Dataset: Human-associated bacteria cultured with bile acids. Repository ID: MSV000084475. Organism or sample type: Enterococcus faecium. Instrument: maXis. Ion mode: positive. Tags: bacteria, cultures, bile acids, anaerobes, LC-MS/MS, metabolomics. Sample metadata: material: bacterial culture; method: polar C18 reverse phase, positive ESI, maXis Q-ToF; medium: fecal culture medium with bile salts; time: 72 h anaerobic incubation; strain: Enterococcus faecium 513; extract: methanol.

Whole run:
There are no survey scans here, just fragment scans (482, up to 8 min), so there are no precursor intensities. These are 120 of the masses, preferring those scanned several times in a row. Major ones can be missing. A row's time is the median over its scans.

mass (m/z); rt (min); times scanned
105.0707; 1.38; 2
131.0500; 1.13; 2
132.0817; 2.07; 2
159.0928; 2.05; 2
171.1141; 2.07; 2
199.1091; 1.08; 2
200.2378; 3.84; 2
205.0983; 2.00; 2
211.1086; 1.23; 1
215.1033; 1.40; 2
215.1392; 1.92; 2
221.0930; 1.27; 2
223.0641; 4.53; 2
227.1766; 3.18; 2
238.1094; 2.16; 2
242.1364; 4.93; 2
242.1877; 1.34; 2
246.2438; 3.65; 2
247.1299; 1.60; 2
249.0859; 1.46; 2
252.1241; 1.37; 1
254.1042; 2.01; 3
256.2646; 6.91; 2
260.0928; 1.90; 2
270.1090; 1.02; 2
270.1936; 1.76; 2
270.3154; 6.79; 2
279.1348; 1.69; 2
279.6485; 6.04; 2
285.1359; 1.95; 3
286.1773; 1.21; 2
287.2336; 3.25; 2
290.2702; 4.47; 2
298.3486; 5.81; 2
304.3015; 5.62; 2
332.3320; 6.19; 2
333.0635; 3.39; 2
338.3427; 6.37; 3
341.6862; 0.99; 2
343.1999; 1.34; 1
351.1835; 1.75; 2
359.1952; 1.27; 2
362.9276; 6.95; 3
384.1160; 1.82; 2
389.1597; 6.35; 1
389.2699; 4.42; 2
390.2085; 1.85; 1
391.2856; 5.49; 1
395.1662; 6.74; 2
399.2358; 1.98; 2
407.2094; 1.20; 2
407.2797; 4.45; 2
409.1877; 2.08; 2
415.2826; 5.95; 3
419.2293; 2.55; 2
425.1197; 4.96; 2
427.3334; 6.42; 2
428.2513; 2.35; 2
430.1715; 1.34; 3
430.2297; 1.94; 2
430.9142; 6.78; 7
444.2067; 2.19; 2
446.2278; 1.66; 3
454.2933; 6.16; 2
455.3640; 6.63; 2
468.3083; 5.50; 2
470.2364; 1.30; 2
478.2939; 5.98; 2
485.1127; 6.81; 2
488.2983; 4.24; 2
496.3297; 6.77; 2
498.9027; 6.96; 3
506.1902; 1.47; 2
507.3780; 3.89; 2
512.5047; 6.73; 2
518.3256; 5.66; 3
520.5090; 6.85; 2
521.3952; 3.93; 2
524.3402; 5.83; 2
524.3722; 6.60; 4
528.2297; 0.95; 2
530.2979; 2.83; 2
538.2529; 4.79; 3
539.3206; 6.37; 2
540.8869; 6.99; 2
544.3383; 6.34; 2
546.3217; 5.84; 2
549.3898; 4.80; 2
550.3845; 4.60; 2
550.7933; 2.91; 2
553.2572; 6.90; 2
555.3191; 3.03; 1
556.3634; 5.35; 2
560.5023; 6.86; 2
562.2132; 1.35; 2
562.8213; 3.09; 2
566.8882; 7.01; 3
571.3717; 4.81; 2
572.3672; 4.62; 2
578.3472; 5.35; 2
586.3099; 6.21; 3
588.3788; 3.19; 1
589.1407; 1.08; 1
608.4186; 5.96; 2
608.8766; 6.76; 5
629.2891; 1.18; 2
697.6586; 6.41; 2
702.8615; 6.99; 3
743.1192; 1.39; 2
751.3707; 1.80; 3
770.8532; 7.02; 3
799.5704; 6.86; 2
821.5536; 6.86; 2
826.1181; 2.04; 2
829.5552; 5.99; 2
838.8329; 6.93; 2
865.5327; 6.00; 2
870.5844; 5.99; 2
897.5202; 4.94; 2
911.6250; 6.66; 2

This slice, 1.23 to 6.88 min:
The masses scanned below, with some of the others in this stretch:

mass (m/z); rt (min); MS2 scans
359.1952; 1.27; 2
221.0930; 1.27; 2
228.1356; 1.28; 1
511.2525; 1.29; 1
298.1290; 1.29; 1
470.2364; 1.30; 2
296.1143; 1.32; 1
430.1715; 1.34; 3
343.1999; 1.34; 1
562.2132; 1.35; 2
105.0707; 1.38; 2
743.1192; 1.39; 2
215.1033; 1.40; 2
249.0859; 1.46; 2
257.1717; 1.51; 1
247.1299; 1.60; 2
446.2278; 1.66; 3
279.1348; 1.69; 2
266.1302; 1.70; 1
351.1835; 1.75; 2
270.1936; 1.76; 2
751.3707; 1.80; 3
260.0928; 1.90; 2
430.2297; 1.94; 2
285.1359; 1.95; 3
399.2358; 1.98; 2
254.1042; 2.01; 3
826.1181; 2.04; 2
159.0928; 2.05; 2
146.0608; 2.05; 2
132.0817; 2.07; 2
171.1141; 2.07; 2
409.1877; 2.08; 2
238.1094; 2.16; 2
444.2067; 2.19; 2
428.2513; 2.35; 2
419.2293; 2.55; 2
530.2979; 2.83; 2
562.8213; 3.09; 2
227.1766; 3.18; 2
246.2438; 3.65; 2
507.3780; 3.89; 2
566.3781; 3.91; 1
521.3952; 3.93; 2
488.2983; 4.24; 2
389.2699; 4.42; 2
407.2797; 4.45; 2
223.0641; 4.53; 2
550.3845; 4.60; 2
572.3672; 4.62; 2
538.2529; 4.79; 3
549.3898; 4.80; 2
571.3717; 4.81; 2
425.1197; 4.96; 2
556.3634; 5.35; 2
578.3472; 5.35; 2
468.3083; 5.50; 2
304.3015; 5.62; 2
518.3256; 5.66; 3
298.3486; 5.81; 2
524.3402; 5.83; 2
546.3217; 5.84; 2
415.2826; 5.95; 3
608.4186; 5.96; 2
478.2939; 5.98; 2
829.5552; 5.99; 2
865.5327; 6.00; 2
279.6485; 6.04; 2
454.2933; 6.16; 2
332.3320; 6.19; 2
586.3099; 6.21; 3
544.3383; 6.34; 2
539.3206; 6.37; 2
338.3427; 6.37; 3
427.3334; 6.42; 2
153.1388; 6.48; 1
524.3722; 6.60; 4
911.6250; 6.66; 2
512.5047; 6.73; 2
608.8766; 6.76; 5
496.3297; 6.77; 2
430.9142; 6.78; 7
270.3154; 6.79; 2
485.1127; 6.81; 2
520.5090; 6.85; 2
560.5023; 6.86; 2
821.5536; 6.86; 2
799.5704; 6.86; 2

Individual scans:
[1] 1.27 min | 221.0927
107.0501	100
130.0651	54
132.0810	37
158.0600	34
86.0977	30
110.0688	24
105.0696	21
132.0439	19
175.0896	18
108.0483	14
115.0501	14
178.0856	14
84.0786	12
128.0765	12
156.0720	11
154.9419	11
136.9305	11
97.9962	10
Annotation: Ion C11H13N2O3+, likely [M+H]+ of C11H12N2O3; structure open.
Peaks: 105.0696 C8H9+ | 107.0501 C7H7O+ | 115.0501 C4H7N2O2+ | 130.0651 C9H8N+ (loss of C2H5NO3) | 132.0810 C9H10N+ (loss of C2H3NO3) | 158.0600 C10H8NO+ (loss of CH5NO2)

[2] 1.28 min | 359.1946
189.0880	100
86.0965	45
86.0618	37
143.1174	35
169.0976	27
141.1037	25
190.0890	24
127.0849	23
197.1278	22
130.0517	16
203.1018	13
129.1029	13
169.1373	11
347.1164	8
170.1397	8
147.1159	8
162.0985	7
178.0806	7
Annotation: Ion C15H27N4O6+, likely [M+H]+ of C15H26N4O6; structure open. A better scan would help confirm this.
Possible structures for C15H26N4O6 [M+H]+ (probability): CC(C)CC(NC(=O)CN)C(=O)N1CC(O)CC1C(=O)NCC(=O)O (in silico): 0.08 | CCC(C)C(NC(=O)CN)C(=O)N1CC(O)CC1C(=O)NCC(=O)O (in silico): 0.03 | something else: 0.89
Peaks: 86.0965 C5H12N+ | 129.1029 C6H13N2O+ | 130.0517 C5H8NO3+ | 141.1037 C7H13N2O+ | 169.0976 C8H13N2O2+ | 189.0880 C7H13N2O4+

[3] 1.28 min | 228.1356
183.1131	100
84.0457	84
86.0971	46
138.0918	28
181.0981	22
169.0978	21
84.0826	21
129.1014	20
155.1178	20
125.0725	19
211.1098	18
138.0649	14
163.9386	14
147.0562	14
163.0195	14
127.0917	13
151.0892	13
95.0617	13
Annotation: Ion formula probably C10H18N3O3+. A better scan would help confirm this.
Peaks: 84.0457 C4H6NO+ | 86.0971 C5H12N+ | 95.0617 C5H7N2+ | 125.0725 C6H9N2O+ | 138.0918 C8H12NO+ (loss of C2H6N2O2) | 147.0562 C8H7N2O+ | 155.1178 C8H15N2O+ (loss of C2H3NO2) | 169.0978 C8H13N2O2+ (loss of C2H5NO) | 181.0981 C9H13N2O2+ (loss of CH5NO) | 183.1131 C9H15N2O2+ (loss of CH3NO) | 211.1098 C10H15N2O3+ (loss of NH3)

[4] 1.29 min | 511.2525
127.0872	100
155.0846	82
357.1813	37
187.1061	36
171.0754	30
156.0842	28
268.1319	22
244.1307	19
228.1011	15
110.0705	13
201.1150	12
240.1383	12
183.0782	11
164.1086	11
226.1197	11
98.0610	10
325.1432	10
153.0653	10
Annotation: Ion formula probably C22H35N6O8+. A better scan would help confirm this.
Possible structures for C22H34N6O8 [M+H]+ (probability): CC(NC(=O)C1CCCN1C(=O)CNC(=O)C1CC(O)CN1C(=O)C1CCCN1C(=O)CN)C(=O)O: 0.10 | something else: 0.90
Peaks: 98.0610 C5H8NO+ | 127.0872 C6H11N2O+ | 164.1086 C10H14NO+ | 171.0754 C5H9N5O2+• | 183.0782 C8H11N2O3+ | 201.1150 C11H13N4+ | 226.1197 C10H16N3O3+ | 244.1307 C10H18N3O4+ | 268.1319 C12H18N3O4+

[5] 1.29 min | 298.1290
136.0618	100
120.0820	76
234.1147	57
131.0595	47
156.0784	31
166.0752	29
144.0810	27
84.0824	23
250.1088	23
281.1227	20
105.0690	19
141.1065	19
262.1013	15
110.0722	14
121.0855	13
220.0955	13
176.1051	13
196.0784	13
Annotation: Ion C14H20NO6+, likely [M+H]+ of C14H19NO6; structure open. A better scan would help confirm this.
Possible structures for C14H19NO6 [M+H]+ (probability): O=C(O)C(Cc1ccccc1)NCC(=O)C(O)C(O)CO: 0.09 | O=C(O)C(Cc1ccccc1)NCC1(O)OCC(O)C1O: 0.07 | O=CC(NC(Cc1ccccc1)C(=O)O)C(O)C(O)CO (in silico): 0.04 | something else: 0.80
Peaks: 84.0824 C5H10N+ | 120.0820 C8H10N+ | 136.0618 C4H10NO4+ | 144.0810 C10H10N+ | 234.1147 C13H16NO3+ (loss of CH2O2 + H2O) | 250.1088 C13H16NO4+ (loss of CH4O2)

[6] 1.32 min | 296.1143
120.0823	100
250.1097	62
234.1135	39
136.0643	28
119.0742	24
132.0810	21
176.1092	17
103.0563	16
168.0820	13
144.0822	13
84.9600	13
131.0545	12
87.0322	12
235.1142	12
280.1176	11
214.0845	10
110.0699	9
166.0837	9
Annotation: Ion C14H18NO6+, likely [M+H]+ of C14H17NO6; structure open.
Possible structures for C14H17NO6 [M+H]+ (probability): 2-[[(1R)-1-carboxy-2-phenylethyl]amino]pentanedioic acid, O=C(O)CCC(NC(Cc1ccccc1)C(=O)O)C(=O)O: 0.19 | something else: 0.81
Peaks: 119.0742 C8H9N+• | 120.0823 C8H10N+ | 132.0810 C9H10N+ | 144.0822 C10H10N+ | 168.0820 C12H10N+ | 176.1092 C11H14NO+ | 234.1135 C13H16NO3+ (loss of CH2O3) | 250.1097 C13H16NO4+ (loss of CH2O2)

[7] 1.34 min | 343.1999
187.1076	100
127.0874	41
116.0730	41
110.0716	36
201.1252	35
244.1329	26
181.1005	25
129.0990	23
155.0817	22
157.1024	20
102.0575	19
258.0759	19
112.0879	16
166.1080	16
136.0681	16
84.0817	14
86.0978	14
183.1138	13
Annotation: Ion formula probably C15H27N4O5+. A better scan would help confirm this.
Possible structures for C15H26N4O5 [M+H]+ (probability): Leu-Asn-Pro, CC(C)CC(N)C(=O)NC(CC(N)=O)C(=O)N1CCCC1C(=O)O: 0.09 | Ile-Asn-Pro, CCC(C)C(N)C(=O)NC(CC(N)=O)C(=O)N1CCCC1C(=O)O: 0.03 | something else: 0.88
Peaks: 84.0817 C5H10N+ | 86.0978 C5H12N+ | 110.0716 C5H8N3+ | 112.0879 C5H10N3+ | 127.0874 C6H11N2O+ | 155.0817 C7H11N2O2+ | 157.1024 C12H13+ | 166.1080 C6H16NO4+ | 183.1138 C9H15N2O2+ | 187.1076 C8H15N2O3+ | 201.1252 C9H17N2O3+

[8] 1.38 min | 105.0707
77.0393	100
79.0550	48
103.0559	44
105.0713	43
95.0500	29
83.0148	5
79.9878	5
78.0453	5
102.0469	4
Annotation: The ion is C8H9+.
Peaks: 77.0393 C6H5+ (loss of C2H4) | 79.0550 C6H7+ (loss of C2H2) | 105.0713 C8H9+ precursor

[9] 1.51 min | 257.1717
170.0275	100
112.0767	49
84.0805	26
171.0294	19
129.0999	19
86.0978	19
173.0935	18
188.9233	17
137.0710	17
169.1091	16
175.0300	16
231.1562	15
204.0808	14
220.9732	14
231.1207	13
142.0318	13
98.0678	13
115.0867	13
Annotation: Low-mass fragments fit 84.0805 C5H10N+. Possible markers: 84.0805 (lysine or pipecolate immonium). Formula: undetermined. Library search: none.

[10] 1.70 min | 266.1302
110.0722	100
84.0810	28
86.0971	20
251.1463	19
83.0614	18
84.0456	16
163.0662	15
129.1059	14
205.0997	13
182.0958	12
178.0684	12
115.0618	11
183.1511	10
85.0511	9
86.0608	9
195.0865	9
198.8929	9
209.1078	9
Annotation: Low-mass fragments fit 86.0971 C5H12N+, 86.0608 C4H8NO+, 84.0810 C5H10N+, 84.0456 C4H6NO+, 83.0614 C4H7N2+. Possible markers: 86.0971 (leucine or isoleucine immonium), 84.0810 (lysine or pipecolate immonium), 84.0456 (glutamate or glutamine fragment). Ranked ion formulas (unconfirmed): C16H16N3O+ 0.09. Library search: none.

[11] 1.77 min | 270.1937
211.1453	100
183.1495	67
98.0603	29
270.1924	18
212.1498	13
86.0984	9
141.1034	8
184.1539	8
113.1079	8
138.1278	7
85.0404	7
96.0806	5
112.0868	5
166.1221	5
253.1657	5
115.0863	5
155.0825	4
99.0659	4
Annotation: Ion C12H24N5O2+, likely [M+H]+ of C12H23N5O2; structure open.
Possible structures for C12H23N5O2 [M+H]+ (probability): cyclo(L-Leu-Arg), CC(C)CC1NC(=O)C(CCCNC(=N)N)NC1=O: 0.44 | CCC(C)C1NC(=O)C(CCCNC(=N)N)NC1=O (in silico): 0.07 | something else: 0.49
Peaks: 85.0404 C3H5N2O+ | 96.0806 C6H10N+ | 98.0603 C5H8NO+ | 112.0868 C5H10N3+ | 113.1079 C6H13N2+ | 138.1278 C9H16N+ | 141.1034 C7H13N2O+ | 155.0825 C7H11N2O2+ | 183.1495 C10H19N2O+ (loss of C2H5N3O) | 211.1453 C11H19N2O2+ (loss of CH5N3) | 253.1657 C12H21N4O2+ (loss of NH3) | 270.1924 C12H24N5O2+ precursor

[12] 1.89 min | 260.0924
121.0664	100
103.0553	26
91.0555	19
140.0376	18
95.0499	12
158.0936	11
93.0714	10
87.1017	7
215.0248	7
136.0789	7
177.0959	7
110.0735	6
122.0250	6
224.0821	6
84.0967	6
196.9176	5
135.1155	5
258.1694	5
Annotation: The ion is C14H14NO4+.
Peaks: 91.0555 C7H7+ | 93.0714 C7H9+ | 95.0499 C6H7O+ | 103.0553 C8H7+ | 121.0664 C8H9O+ | 122.0250 C6H4NO2+

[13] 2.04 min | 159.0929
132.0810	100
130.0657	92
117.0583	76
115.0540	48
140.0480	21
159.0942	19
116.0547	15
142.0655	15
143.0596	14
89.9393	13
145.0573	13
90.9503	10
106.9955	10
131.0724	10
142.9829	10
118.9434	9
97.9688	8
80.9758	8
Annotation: Ion C10H11N2+, likely [M+H]+ of C10H10N2; structure open.
Possible structures for C10H10N2 [M+H]+ (probability): 1,2,3,4-tetrahydropyrrolo[2,3-b]indole, c1ccc2c3c([nH]c2c1)NCC3: 0.39 | 3-(aziridin-2-yl)-1H-indole, c1ccc2c(C3CN3)c[nH]c2c1: 0.10 | 2-(1H-indol-3-yl)ethanimine, N=CCc1c[nH]c2ccccc12: 0.06 | something else: 0.45
Peaks: 115.0540 C9H7+ (loss of CH4N2) | 117.0583 C8H7N+• | 130.0657 C9H8N+ (loss of CH3N) | 132.0810 C9H10N+ (loss of HCN) | 142.0655 C10H8N+ (loss of NH3) | 159.0942 C10H11N2+ precursor

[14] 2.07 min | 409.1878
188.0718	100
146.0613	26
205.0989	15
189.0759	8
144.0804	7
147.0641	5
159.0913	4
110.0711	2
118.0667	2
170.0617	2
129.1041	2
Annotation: The ion is C22H25N4O4+.
Peaks: 146.0613 C9H8NO+ | 188.0718 C11H10NO2+ | 205.0989 C11H13N2O2+

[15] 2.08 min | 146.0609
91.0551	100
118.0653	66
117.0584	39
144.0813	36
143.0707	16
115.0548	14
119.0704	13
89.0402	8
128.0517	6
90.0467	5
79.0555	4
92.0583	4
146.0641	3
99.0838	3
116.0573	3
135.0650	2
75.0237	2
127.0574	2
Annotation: The ion is C9H8NO+.
Peaks: 89.0402 C7H5+ (loss of C2H3NO) | 91.0551 C7H7+ (loss of C2HNO) | 117.0584 C8H7N+• | 118.0653 C8H8N+ (loss of CO)

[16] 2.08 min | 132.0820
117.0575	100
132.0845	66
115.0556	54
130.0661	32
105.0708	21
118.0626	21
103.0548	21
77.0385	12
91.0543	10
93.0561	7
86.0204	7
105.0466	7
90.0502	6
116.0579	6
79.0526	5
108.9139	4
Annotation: Tentative: Methyl indole (C9H9N, [M+H]+), Cc1cc2ccccc2[nH]1, or a close isomer. The isomer 3-metylindole (Cc1c[nH]c2ccccc12) fits about as well.
Peaks: 91.0543 C7H7+ (loss of C2H3N) | 105.0708 C8H9+ (loss of HCN) | 115.0556 C9H7+ (loss of NH3) | 117.0575 C8H7N+•

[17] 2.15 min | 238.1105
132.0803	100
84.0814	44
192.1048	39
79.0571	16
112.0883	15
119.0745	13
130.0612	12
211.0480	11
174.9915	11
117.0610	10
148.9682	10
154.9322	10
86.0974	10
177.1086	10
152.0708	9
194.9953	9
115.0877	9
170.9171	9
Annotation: Neutral losses: CH2O2 to 192.1048. Low-mass fragments fit 86.0974 C5H12N+, 84.0814 C5H10N+. Possible markers: 84.0814 (lysine or pipecolate immonium). Formula: undetermined. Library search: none.

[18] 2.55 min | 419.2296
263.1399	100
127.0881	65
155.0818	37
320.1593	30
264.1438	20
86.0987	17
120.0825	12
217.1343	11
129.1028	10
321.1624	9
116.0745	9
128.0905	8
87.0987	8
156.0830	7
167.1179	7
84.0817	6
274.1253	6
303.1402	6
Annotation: Ion C21H31N4O5+, likely [M+H]+ of C21H30N4O5; structure open.
Possible structures for C21H30N4O5 [M+H]+ (probability): CC(C)C(N)C(=O)NCC(=O)N1CCCC1C(=O)NC(Cc1ccccc1)C(=O)O (in silico): 0.22 | something else: 0.78
Peaks: 84.0817 C5H10N+ | 120.0825 C8H10N+ | 127.0881 C6H11N2O+ | 129.1028 C6H13N2O+ | 155.0818 C7H11N2O2+ | 167.1179 C9H15N2O+ | 217.1343 C13H17N2O+ | 263.1399 C14H19N2O3+ | 274.1253 C19H16NO+

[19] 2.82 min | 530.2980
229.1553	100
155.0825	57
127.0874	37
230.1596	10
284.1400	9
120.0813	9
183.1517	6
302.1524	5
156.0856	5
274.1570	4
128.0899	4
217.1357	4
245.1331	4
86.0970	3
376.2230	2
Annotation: Ion C27H40N5O6+, likely [M+H]+ of C27H39N5O6; structure open.
Possible structures for C27H39N5O6 [M+H]+ (probability): CCC(C)C(NC(=O)C1CCCN1C(=O)C(Cc1ccccc1)NC(=O)C1CCCN1C(=O)CN)C(=O)O: 0.49 | CC(C)CC(NC(=O)C1CCCN1C(=O)C(Cc1ccccc1)NC(=O)C1CCCN1C(=O)CN)C(=O)O: 0.21 | something else: 0.30
Peaks: 120.0813 C8H10N+ | 127.0874 C6H11N2O+ | 155.0825 C7H11N2O2+ | 229.1553 C11H21N2O3+ | 274.1570 C15H20N3O2+ | 284.1400 C16H18N3O2+ | 302.1524 C16H20N3O3+

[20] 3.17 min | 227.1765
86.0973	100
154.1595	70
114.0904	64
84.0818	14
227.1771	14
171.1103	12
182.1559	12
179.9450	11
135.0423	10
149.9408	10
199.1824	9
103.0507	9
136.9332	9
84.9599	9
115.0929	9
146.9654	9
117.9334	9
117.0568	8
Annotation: The ion is C12H23N2O2+.
Peaks: 84.0818 C5H10N+ | 86.0973 C5H12N+ | 103.0507 C3H7N2O2+ | 154.1595 C10H20N+ (loss of C2H3NO2) | 182.1559 C11H20NO+ (loss of CH3NO) | 199.1824 C11H23N2O+ (loss of CO) | 227.1771 C12H23N2O2+ precursor

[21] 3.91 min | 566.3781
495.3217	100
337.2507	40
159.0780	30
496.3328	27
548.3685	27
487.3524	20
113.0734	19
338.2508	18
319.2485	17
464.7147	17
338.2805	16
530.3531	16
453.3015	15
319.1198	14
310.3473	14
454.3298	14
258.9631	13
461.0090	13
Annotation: [M+H]+ of C30H51N3O7; a weak lead is Citrulline-CA, CC(CCC(=O)NC(CCCNC(N)=O)C(=O)O)C1CCC2C3C(O)CC4CC(O)CCC4(C)C3CC(O)C12C or something close to it.
Possible structures for C30H51N3O7 [M+H]+ (probability): Citrulline-CA, CC(CCC(=O)NC(CCCNC(N)=O)C(=O)O)C1CCC2C3C(O)CC4CC(O)CCC4(C)C3CC(O)C12C: 0.47 | something else: 0.53
Peaks: 159.0780 C6H11N2O3+ | 310.3473 C21H44N+ | 337.2507 C19H33N2O3+ | 338.2805 C19H36N3O2+ | 454.3298 C24H44N3O5+

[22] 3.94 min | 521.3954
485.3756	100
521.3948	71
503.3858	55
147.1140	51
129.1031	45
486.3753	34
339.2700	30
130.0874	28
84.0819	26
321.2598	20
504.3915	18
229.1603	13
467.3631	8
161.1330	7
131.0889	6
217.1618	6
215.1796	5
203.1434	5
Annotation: Lys-DCA, C30H52N2O5, [M+H]+, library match (level 2). SMILES CC(CCC(=O)NC(CCCCN)C(=O)O)C1CCC2C3CCC4CC(O)CCC4(C)C3CC(O)C12C The spectrum does not separate it from Lys-CDCA (CC(CCC(=O)NC(CCCCN)C(=O)O)C1CCC2C3C(O)CC4CC(O)CCC4(C)C3CCC12C).
Peaks: 84.0819 C5H10N+ | 129.1031 C6H13N2O+ | 130.0874 C6H12NO2+ | 147.1140 C6H15N2O2+ | 161.1330 C12H17+ | 203.1434 C14H19O+ | 215.1796 C16H23+ | 229.1603 C16H21O+ | 485.3756 C30H49N2O3+ (loss of 2 H2O) | 503.3858 C30H51N2O4+ (loss of H2O) | 521.3948 C30H53N2O5+ precursor

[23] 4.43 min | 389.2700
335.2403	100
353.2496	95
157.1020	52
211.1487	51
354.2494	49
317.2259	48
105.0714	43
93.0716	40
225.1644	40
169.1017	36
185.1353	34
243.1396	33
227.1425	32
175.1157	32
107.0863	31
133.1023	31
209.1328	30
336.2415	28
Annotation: The ion is C24H37O4+. Class: Steroids and steroid derivatives.
Peaks: 93.0716 C7H9+ | 105.0714 C8H9+ | 107.0863 C8H11+ | 133.1023 C10H13+ | 157.1020 C12H13+ | 169.1017 C13H13+ | 209.1328 C16H17+ | 211.1487 C16H19+ | 225.1644 C17H21+ | 243.1396 C16H19O2+ | 335.2403 C24H31O+ (loss of 3 H2O) | 353.2496 C24H33O2+ (loss of 2 H2O)

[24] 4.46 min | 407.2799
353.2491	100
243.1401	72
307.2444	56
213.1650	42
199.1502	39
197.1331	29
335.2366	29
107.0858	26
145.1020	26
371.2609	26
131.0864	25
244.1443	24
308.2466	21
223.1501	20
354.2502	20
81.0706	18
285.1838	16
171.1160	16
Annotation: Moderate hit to 3-alpha-7-beta-12-keto, CC(CCC(=O)O)C1CCC2C3C(O)CC4CC(O)CCC4(C)C3CC(=O)C12C; C24H38O5 as [M+H]+. The formula is firmer than the structure.
Peaks: 81.0706 C6H9+ | 107.0858 C8H11+ | 131.0864 C10H11+ | 145.1020 C11H13+ | 197.1331 C15H17+ | 199.1502 C15H19+ | 213.1650 C16H21+ | 307.2444 C23H31+ | 353.2491 C24H33O2+ (loss of 3 H2O) | 371.2609 C24H35O3+ (loss of 2 H2O)

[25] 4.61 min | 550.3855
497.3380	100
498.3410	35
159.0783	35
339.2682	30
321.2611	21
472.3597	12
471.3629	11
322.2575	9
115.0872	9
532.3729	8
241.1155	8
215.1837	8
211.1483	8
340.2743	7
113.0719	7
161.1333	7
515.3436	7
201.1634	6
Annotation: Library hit: Citrulline-DCA; C30H51N3O6; [M+H]+; CC(CCC(=O)NC(CCCNC(N)=O)C(=O)O)C1CCC2C3CCC4CC(O)CCC4(C)C3CC(O)C12C. The isomer Citrulline-UDCA (CC(CCC(=O)NC(CCCNC(N)=O)C(=O)O)C1CCC2C3C(O)CC4CC(O)CCC4(C)C3CCC12C) fits about as well.
Peaks: 113.0719 C5H9N2O+ | 115.0872 C5H11N2O+ | 159.0783 C6H11N2O3+ | 161.1333 C12H17+ | 211.1483 C16H19+ | 471.3629 C29H47N2O3+ (loss of CH5NO3) | 472.3597 C28H46N3O3+ (loss of C2H6O3) | 497.3380 C30H45N2O4+ (loss of 2 H2O + NH3)

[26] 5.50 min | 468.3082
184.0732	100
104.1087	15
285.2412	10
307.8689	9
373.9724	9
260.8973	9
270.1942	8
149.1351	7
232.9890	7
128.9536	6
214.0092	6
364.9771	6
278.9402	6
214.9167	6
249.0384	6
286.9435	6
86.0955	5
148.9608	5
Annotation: Lipid: LPC 14:0 (C22H46NO7P, [M+H]+). Branching and the place of the chain on the backbone are not determined.
Peaks: 104.1087 C5H14NO+ | 184.0732 C5H15NO4P+

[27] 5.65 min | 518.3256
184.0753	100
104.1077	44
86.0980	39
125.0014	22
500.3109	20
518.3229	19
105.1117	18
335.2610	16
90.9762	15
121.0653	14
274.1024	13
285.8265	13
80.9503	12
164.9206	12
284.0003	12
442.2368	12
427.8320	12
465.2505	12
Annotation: LPC 18:3, C26H48NO7P, [M+H]+; lysophosphatidylcholine by its class-specific fragments. Double-bond position and branching are not determined.
Peaks: 86.0980 C5H12N+ | 104.1077 C5H14NO+ | 121.0653 C8H9O+ | 125.0014 C2H6O4P+ | 184.0753 C5H15NO4P+ | 335.2610 C21H35O3+ | 518.3229 C26H49NO7P+ precursor

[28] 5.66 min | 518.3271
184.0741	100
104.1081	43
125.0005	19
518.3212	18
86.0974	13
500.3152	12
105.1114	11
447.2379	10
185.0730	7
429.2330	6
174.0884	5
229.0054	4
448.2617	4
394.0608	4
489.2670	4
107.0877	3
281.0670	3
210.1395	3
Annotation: [M+H]+ of LPC 18:3, C26H48NO7P (rule-based lipid annotation).
Peaks: 86.0974 C5H12N+ | 104.1081 C5H14NO+ | 125.0005 C2H6O4P+ | 184.0741 C5H15NO4P+ | 447.2379 C21H38NO7P+• | 500.3152 C26H47NO6P+ (loss of H2O)

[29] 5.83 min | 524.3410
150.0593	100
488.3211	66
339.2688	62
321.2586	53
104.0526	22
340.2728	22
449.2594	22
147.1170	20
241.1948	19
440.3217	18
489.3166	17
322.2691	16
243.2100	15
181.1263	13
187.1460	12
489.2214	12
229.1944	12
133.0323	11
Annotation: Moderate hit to Met-DCA, CSCCC(NC(=O)CCC(C)C1CCC2C3CCC4CC(O)CCC4(C)C3CC(O)C12C)C(=O)O; C29H49NO5S as [M+H]+. The formula is firmer than the structure. The spectrum does not separate it from Met-CDCA (CSCCC(NC(=O)CCC(C)C1CCC2C3C(O)CC4CC(O)CCC4(C)C3CCC12C)C(=O)O).
Peaks: 104.0526 C4H10NS+ | 133.0323 C5H9O2S+ | 147.1170 C11H15+ | 150.0593 C5H12NO2S+ | 339.2688 C24H35O+ | 488.3211 C29H46NO3S+ (loss of 2 H2O)

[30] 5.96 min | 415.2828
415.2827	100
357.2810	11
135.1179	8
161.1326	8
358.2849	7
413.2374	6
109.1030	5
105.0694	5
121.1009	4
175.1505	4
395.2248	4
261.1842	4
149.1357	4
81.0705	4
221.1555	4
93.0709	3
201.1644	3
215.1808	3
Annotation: The ion is C24H40NaO4+.
Peaks: 81.0705 C6H9+ | 93.0709 C7H9+ | 105.0694 C8H9+ | 121.1009 C9H13+ | 135.1179 C10H15+ | 161.1326 C12H17+ | 175.1505 C13H19+ | 201.1644 C15H21+ | 215.1808 C16H23+ | 221.1555 C14H21O2+ | 261.1842 C15H26NaO2+ | 415.2827 C24H40NaO4+ precursor

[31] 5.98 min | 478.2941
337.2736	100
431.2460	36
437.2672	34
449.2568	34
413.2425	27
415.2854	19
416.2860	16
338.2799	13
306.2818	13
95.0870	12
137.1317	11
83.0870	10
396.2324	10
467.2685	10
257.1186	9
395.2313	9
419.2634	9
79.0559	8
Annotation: The ion is C23H45NO7P+.
Peaks: 79.0559 C6H7+ | 83.0870 C6H11+ | 95.0870 C7H11+ | 257.1186 C16H17O3+ | 306.2818 C20H36NO+ | 337.2736 C21H37O3+ | 396.2324 C21H35NO4P+ | 431.2460 C21H38NO6P+• | 437.2672 C21H42O7P+ (loss of C2H3N)

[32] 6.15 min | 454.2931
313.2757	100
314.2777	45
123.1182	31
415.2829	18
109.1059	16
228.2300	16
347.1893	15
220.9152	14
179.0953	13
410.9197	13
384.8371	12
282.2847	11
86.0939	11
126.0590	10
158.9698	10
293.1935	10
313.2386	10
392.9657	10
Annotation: LPE 16:0, C21H44NO7P, [M+H]+; lysophosphatidylethanolamine by its class-specific fragments.
Peaks: 123.1182 C9H15+ | 158.9698 CH4O7P+ | 179.0953 C10H13NO2+• | 313.2386 C18H33O4+ | 313.2757 C19H37O3+ | 415.2829 C19H44O7P+ (loss of C2HN)

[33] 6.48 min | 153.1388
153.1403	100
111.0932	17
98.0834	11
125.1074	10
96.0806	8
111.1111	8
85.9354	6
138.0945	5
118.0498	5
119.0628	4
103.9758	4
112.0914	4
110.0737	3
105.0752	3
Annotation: The ion is C9H17N2+.
Peaks: 96.0806 C6H10N+ (loss of C3H7N) | 111.0932 C6H11N2+ (loss of C3H6) | 125.1074 C7H13N2+ (loss of C2H4) | 153.1403 C9H17N2+ precursor

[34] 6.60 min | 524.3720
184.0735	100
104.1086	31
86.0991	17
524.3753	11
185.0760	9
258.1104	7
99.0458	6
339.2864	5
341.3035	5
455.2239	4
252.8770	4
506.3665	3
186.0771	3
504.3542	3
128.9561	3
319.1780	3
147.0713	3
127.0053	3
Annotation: [M+H]+ of LPC 18:0, C26H54NO7P (rule-based lipid annotation).
Peaks: 104.1086 C5H14NO+ | 184.0735 C5H15NO4P+ | 258.1104 C8H21NO6P+ | 524.3753 C26H55NO7P+ precursor

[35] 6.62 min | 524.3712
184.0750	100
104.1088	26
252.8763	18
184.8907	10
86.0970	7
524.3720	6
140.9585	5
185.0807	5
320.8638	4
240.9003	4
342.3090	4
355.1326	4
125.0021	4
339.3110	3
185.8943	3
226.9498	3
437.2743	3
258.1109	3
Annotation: Lipid: LPC 18:0 (C26H54NO7P, [M+H]+).
Peaks: 86.0970 C5H12N+ | 140.9585 CH2O6P+ | 184.0750 C5H15NO4P+ | 524.3720 C26H55NO7P+ precursor

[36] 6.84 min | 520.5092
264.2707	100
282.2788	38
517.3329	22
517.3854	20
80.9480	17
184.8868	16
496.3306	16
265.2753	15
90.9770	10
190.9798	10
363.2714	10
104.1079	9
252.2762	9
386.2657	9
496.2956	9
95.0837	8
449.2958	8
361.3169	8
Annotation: Lipid: Cer 18:1;O2/16:0 (C34H67NO3, [M+H-H2O]+).
Peaks: 264.2707 C18H34N+

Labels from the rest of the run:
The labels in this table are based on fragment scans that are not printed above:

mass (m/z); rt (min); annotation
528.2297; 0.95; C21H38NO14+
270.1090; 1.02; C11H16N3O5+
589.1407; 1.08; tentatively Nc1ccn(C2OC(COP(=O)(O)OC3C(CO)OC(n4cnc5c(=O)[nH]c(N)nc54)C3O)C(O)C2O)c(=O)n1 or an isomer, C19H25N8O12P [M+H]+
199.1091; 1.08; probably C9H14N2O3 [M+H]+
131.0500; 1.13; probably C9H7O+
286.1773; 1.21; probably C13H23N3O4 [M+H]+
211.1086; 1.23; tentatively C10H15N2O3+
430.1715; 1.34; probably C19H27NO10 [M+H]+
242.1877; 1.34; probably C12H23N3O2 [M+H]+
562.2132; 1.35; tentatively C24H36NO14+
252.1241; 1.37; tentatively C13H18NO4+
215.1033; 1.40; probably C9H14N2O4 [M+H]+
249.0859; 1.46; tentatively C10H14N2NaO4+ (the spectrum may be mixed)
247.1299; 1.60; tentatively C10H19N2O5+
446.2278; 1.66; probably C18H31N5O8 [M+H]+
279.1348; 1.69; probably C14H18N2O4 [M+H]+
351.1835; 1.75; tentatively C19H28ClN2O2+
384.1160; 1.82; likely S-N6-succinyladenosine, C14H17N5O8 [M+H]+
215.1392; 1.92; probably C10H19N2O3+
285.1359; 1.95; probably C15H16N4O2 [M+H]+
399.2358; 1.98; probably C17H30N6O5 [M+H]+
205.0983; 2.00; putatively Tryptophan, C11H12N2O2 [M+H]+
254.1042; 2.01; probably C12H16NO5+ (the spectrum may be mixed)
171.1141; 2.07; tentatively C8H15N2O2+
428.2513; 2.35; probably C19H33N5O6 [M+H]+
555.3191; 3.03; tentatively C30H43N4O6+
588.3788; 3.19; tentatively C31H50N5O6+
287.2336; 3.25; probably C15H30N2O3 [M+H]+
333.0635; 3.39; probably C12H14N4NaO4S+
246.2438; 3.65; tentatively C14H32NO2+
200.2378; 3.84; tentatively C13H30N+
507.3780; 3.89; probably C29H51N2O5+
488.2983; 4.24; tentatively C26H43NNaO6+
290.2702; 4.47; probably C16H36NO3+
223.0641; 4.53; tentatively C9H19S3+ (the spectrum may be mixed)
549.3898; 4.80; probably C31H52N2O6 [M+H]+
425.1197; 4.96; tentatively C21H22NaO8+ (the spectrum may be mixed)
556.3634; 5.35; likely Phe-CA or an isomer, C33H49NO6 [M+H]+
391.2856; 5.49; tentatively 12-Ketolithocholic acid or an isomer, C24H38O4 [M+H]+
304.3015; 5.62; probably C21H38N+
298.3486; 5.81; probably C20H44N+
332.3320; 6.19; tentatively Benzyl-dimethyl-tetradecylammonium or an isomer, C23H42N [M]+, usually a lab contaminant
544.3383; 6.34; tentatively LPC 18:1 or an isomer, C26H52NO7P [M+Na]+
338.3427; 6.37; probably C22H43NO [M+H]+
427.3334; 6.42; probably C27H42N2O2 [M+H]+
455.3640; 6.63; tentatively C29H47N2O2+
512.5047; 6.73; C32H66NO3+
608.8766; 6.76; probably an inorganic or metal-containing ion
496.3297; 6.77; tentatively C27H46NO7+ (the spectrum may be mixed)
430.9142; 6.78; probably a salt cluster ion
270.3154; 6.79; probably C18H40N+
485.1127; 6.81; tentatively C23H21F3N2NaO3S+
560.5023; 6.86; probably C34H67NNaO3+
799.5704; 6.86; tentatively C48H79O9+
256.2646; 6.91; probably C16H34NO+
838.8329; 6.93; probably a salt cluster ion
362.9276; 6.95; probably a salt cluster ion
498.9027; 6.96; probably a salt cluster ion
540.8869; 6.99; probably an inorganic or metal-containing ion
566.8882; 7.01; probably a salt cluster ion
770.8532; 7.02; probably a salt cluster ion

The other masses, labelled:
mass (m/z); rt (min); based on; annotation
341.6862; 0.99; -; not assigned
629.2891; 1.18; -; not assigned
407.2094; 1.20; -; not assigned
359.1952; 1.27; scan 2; probably C15H26N4O6 [M+H]+
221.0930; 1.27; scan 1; probably C11H12N2O3 [M+H]+
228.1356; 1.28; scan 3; tentatively C10H18N3O3+
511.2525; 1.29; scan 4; tentatively C22H35N6O8+
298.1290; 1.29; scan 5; probably C14H19NO6 [M+H]+
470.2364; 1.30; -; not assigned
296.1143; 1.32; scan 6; probably C14H17NO6 [M+H]+
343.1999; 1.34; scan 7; tentatively C15H27N4O5+
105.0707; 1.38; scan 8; C8H9+
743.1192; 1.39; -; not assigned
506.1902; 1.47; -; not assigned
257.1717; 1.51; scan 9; not assigned
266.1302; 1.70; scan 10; not assigned
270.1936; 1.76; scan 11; probably C12H23N5O2 [M+H]+
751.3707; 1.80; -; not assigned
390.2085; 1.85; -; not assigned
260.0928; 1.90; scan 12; C14H14NO4+
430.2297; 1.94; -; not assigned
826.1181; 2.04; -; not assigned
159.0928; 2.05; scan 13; probably C10H10N2 [M+H]+
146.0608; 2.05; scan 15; C9H8NO+
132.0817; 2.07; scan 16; tentatively Methyl indole or an isomer, C9H9N [M+H]+
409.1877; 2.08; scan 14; C22H25N4O4+
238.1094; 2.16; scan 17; not assigned
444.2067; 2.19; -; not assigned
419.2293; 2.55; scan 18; probably C21H30N4O5 [M+H]+
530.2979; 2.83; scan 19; probably C27H39N5O6 [M+H]+
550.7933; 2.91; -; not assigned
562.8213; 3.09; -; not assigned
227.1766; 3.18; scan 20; C12H23N2O2+
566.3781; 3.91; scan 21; tentatively Citrulline-CA or an isomer, C30H51N3O7 [M+H]+
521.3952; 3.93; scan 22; putatively Lys-DCA or an isomer, C30H52N2O5 [M+H]+
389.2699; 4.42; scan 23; C24H37O4+
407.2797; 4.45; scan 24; tentatively 3-alpha-7-beta-12-keto or an isomer, C24H38O5 [M+H]+
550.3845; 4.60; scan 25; putatively Citrulline-DCA or an isomer, C30H51N3O6 [M+H]+
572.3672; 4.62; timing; probably [M+Na]+ of the molecule that gives 550.3845 (putatively Citrulline-DCA or an isomer)
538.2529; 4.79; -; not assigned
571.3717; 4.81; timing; probably [M+Na]+ of the molecule that gives 549.3898 (C31H52N2O6)
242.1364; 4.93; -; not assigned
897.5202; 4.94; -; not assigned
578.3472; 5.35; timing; probably [M+Na]+ of the molecule that gives 556.3634 (likely Phe-CA or an isomer)
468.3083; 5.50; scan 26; LPC 14:0, C22H46NO7P [M+H]+
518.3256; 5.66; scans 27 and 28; LPC 18:3, C26H48NO7P [M+H]+
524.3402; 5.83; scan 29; tentatively Met-DCA or an isomer, C29H49NO5S [M+H]+
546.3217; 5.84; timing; probably [M+Na]+ of the molecule that gives 524.3402 (tentatively Met-DCA or an isomer)
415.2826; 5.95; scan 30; C24H40NaO4+
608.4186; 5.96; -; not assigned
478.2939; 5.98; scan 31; C23H45NO7P+
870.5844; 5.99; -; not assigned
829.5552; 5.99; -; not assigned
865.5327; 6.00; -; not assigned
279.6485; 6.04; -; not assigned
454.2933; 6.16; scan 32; LPE 16:0, C21H44NO7P [M+H]+
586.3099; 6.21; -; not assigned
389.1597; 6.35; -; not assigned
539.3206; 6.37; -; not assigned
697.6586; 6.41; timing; probably [2M+Na]+ of the molecule that gives 338.3427 (C22H43NO)
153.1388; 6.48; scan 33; C9H17N2+
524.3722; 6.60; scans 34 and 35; LPC 18:0, C26H54NO7P [M+H]+
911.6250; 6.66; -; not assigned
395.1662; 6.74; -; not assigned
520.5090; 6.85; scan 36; Cer 18:1;O2/16:0, C34H67NO3 [M+H-H2O]+
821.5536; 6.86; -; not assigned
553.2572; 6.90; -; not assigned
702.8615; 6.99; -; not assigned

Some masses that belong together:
- At 4.60 min, 2 masses probably come from one molecule, putatively Citrulline-DCA or an isomer (C30H51N3O6): 550.3845 [M+H]+ and 572.3672 [M+Na]+.
- At 4.80 min, 2 masses probably come from one molecule, C31H52N2O6: 549.3898 [M+H]+ and 571.3717 [M+Na]+.
- At 5.35 min, 2 masses probably come from one molecule, likely Phe-CA or an isomer (C33H49NO6): 556.3634 [M+H]+ and 578.3472 [M+Na]+.
- At 5.83 min, 2 masses probably come from one molecule, tentatively Met-DCA or an isomer (C29H49NO5S): 524.3402 [M+H]+ and 546.3217 [M+Na]+.
- At 6.37 min, 2 masses probably come from one molecule, C22H43NO: 338.3427 [M+H]+ and 697.6586 [2M+Na]+.